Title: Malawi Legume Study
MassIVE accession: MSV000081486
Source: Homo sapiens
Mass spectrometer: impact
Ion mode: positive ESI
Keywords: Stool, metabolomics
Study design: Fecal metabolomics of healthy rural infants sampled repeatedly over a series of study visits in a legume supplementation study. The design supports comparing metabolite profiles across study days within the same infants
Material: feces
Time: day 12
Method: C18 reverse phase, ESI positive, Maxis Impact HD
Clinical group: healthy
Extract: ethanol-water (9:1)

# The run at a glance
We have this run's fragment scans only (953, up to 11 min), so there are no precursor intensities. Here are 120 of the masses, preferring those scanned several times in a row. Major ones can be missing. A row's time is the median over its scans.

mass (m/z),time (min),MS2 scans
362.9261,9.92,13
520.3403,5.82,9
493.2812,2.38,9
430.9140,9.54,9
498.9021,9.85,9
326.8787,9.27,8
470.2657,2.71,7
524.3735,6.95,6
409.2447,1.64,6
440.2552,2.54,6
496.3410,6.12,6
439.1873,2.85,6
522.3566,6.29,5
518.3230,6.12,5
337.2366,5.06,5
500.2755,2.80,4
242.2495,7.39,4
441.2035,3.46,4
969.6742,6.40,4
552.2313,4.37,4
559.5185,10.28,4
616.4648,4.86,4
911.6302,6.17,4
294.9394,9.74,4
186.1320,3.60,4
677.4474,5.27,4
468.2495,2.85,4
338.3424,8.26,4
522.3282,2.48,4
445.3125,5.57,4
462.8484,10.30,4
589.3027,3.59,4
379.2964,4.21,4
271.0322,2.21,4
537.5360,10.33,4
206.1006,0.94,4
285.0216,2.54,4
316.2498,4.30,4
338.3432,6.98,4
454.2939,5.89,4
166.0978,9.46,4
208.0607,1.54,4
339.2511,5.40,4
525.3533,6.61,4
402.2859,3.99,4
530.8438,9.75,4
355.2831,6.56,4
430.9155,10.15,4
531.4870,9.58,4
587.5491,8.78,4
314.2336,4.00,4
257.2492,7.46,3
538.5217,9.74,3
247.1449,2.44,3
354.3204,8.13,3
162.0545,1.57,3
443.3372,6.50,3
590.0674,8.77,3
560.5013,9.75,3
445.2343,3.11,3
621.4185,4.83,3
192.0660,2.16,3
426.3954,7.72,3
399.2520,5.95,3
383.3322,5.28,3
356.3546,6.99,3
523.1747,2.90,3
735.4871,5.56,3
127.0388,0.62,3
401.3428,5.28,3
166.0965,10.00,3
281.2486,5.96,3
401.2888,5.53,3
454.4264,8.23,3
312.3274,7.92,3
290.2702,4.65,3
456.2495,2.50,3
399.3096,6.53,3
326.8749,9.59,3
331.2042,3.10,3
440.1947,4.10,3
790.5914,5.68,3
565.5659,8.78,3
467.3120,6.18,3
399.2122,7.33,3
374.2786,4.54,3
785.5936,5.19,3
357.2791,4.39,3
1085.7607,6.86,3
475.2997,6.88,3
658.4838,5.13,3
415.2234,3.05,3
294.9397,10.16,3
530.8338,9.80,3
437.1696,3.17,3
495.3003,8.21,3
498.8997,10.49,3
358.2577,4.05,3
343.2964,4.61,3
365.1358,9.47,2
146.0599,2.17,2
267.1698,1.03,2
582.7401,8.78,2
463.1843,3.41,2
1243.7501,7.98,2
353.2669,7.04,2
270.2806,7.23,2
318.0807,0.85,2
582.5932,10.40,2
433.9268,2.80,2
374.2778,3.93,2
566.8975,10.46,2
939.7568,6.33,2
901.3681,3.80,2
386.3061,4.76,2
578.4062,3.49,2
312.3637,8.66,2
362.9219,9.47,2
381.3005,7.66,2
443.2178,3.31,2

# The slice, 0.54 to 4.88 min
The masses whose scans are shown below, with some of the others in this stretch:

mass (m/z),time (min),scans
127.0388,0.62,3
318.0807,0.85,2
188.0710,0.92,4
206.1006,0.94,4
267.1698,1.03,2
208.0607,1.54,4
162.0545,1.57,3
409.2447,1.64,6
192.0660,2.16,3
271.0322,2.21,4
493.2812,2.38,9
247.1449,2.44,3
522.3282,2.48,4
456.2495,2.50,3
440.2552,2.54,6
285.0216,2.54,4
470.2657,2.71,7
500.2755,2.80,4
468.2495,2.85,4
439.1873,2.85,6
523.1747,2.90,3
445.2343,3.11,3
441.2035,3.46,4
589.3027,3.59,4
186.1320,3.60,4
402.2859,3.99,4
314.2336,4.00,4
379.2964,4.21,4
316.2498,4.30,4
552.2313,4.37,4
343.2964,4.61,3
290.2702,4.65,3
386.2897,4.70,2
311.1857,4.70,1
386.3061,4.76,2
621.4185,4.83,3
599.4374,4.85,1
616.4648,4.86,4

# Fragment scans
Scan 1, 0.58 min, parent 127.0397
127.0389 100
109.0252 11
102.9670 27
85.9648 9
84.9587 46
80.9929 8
Tentative composition C6H7O3+. This scan alone may not settle the call.

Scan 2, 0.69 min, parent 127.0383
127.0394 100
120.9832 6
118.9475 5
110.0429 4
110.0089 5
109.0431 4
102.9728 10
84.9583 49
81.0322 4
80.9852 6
Tentative composition C6H7O3+. This scan alone may not settle the call.

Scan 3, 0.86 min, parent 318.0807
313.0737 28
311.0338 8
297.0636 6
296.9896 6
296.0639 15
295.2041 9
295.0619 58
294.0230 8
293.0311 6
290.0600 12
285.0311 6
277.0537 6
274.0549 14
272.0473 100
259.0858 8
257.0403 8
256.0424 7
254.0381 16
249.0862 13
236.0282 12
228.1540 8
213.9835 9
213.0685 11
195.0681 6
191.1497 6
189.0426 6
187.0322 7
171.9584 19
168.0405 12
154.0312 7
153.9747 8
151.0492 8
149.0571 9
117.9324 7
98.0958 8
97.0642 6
Tentative composition C16H14ClFN3O+. Much of the strong signal is not assigned to this ion.

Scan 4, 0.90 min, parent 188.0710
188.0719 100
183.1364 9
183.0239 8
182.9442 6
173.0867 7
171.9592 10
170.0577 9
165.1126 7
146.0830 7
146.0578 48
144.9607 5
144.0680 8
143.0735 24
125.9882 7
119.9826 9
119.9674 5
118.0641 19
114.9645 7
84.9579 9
The ion is C11H10NO2+.

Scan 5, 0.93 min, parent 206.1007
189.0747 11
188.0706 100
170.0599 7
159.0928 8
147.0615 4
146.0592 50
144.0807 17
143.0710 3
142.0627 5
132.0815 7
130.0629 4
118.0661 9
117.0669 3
Fragments with one fitting formula: 144.0807 C10H10N+, 132.0815 C9H10N+, 118.0661 C8H8N+.

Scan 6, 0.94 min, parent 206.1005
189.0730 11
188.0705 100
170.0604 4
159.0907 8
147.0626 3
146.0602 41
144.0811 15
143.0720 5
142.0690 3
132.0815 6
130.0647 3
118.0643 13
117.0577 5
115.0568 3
Fragments with one fitting formula: 144.0811 C10H10N+, 132.0815 C9H10N+.

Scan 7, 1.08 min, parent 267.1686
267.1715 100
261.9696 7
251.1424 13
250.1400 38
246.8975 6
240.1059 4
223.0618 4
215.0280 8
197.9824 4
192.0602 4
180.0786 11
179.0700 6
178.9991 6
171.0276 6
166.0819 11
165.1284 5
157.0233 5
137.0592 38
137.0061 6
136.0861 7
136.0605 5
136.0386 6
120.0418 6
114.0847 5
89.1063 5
The ion is C14H23N2O3+. This scan alone may not settle the call.

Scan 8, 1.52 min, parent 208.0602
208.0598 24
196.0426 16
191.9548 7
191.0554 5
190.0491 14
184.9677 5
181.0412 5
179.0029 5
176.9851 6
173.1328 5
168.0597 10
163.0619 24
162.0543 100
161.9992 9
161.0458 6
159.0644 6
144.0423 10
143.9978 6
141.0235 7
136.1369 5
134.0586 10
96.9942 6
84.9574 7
Likely formula C10H9NO4 ([M+H]+, ion C10H10NO4+). This scan alone may not settle the call. (p = 0.85).
Peak assignments: 162.0543 C9H8NO2+ loss of CH2O2 | 190.0491 C10H8NO3+ loss of H2O | 208.0598 precursor

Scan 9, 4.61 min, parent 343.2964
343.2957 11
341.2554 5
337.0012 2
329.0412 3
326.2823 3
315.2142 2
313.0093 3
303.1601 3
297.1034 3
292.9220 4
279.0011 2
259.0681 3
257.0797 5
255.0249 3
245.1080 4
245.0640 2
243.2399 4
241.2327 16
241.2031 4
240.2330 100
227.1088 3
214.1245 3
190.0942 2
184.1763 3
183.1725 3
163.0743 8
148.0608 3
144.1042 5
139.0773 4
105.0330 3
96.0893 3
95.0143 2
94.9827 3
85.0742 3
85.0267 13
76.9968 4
The ion is C19H39N2O3+. This scan alone may not settle the call. (p = 0.95).
Peak assignments: 163.0743 C10H11O2+ | 240.2330 C15H30NO+ | 343.2957 precursor

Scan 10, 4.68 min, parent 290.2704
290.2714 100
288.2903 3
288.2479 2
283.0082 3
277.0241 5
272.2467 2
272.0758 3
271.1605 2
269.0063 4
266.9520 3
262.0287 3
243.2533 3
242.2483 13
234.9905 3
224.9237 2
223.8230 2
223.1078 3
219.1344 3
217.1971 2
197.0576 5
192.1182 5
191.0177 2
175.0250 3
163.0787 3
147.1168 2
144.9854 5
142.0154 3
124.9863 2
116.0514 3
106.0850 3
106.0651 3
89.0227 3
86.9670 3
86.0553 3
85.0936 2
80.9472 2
Tentative composition C16H36NO3+. This scan alone may not settle the call.

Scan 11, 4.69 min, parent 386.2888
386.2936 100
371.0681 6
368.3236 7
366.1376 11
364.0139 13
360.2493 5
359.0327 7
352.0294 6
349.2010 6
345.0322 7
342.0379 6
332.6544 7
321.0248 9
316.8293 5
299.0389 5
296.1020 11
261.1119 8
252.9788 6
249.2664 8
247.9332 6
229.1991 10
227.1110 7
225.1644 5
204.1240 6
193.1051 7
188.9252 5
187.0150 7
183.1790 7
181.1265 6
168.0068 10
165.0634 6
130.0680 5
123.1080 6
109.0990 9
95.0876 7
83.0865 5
Tentative composition C21H40NO5+. This scan alone may not settle the call.

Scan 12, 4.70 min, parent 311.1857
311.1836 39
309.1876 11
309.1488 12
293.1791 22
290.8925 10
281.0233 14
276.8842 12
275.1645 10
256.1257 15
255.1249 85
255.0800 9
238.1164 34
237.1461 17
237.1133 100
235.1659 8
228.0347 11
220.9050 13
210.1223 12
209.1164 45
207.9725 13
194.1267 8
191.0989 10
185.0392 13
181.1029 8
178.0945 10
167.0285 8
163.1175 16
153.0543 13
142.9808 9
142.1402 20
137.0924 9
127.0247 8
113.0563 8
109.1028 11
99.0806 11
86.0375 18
Tentative composition C17H27O5+. (p = 0.68).
Peak assignments: 99.0806 C6H11O+ | 153.0543 C8H9O3+ | 209.1164 C12H17O3+ | 237.1133 C13H17O4+ loss of C4H10O | 255.1249 C13H19O5+ loss of C4H8 | 275.1645 C17H23O3+ loss of 2 H2O | 311.1836 precursor

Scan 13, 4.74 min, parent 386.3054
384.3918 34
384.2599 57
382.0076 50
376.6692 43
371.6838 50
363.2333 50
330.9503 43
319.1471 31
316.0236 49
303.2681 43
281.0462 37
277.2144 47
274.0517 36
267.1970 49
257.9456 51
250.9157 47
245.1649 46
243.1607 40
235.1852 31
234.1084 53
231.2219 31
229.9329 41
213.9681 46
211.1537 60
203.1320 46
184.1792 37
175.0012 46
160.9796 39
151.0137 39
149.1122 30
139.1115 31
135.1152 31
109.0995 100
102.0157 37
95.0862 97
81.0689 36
Tentative composition C25H40NO2+.

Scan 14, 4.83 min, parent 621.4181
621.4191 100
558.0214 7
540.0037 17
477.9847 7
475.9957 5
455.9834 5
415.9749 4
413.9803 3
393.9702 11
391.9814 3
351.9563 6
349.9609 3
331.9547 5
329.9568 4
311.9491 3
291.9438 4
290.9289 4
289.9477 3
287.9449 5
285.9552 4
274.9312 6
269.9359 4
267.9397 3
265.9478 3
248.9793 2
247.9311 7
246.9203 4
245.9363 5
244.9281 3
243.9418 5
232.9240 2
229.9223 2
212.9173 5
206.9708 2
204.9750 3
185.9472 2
The ion is C30H62NaO11+. This ion alone may not settle the call.

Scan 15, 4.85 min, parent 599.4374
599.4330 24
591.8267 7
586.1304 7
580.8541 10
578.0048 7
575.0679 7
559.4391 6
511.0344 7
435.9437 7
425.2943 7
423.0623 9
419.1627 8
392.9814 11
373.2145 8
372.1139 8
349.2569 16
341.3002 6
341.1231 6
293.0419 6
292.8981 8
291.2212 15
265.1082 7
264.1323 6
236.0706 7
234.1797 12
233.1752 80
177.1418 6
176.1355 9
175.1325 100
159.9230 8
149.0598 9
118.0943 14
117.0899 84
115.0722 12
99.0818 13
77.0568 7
Tentatively PPG (10), CC(O)COC(C)COC(C)COC(C)COC(C)COC(C)COC(C)COC(C)COC(C)COC(C)CO (C30H62O11, [M+H]+). (p = 0.58). Likely class: Organooxygen compounds.
Peak assignments: 99.0818 C6H11O+ | 117.0899 C6H13O2+ | 149.0598 C9H9O2+ | 175.1325 C9H19O3+ | 233.1752 C12H25O4+ | 265.1082 C14H17O5+ | 349.2569 C18H37O6+ | 599.4330 precursor
Chance of each structure for C30H62O11 [M+H]+: PPG (10), CC(O)COC(C)COC(C)COC(C)COC(C)COC(C)COC(C)COC(C)COC(C)COC(C)CO (58%) | CC(O)COC(C)COC(C)COC(C)COC(C)COCC(C)OCC(C)OCC(C)OCC(C)OCC(C)O (17%) | none of these (25%)

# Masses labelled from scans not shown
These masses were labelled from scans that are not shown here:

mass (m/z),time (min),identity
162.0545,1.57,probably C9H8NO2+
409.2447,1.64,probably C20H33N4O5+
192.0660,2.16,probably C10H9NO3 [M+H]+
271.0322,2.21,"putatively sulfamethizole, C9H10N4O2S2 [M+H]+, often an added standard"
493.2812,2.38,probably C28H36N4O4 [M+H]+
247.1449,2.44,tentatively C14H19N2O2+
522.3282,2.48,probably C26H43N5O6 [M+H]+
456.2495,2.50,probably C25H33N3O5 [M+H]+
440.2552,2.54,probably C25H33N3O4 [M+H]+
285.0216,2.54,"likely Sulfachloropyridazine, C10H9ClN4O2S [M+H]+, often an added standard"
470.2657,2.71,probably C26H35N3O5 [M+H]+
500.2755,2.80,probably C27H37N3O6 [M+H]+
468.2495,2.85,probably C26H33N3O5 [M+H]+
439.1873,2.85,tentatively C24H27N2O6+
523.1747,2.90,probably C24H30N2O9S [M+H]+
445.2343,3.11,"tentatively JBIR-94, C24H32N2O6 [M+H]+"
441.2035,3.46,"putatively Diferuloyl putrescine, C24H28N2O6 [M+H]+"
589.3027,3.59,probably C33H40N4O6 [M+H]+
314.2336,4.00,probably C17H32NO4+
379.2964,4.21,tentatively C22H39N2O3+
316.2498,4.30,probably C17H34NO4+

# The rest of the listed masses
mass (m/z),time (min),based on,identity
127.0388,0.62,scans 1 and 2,tentatively C6H7O3+
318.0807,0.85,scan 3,tentatively C16H14ClFN3O+ (the spectrum may be mixed)
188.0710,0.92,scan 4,probably C11H10NO2+
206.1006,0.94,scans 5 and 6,unknown
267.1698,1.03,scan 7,probably C14H23N2O3+
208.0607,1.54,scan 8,probably C10H9NO4 [M+H]+
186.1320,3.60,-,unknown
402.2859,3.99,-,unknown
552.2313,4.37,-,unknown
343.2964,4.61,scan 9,probably C19H39N2O3+
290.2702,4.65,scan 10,tentatively C16H36NO3+
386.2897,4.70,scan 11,tentatively C21H40NO5+
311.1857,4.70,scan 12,tentatively C17H27O5+
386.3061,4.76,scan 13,tentatively C25H40NO2+
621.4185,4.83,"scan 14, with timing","probably [M+Na]+ of the molecule that gives 599.4374 (tentatively PPG (10)), usually a lab contaminant"
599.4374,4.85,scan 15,"tentatively PPG (10), C30H62O11 [M+H]+, usually a lab contaminant"
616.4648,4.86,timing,"probably [M+NH4]+ of the molecule that gives 599.4374 (tentatively PPG (10)), usually a lab contaminant"

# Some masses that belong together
- At 4.85 min, 3 masses probably come from one molecule, tentatively PPG (10) (C30H62O11), usually a lab contaminant: 599.4374 [M+H]+, 621.4185 [M+Na]+ and 616.4648 [M+NH4]+.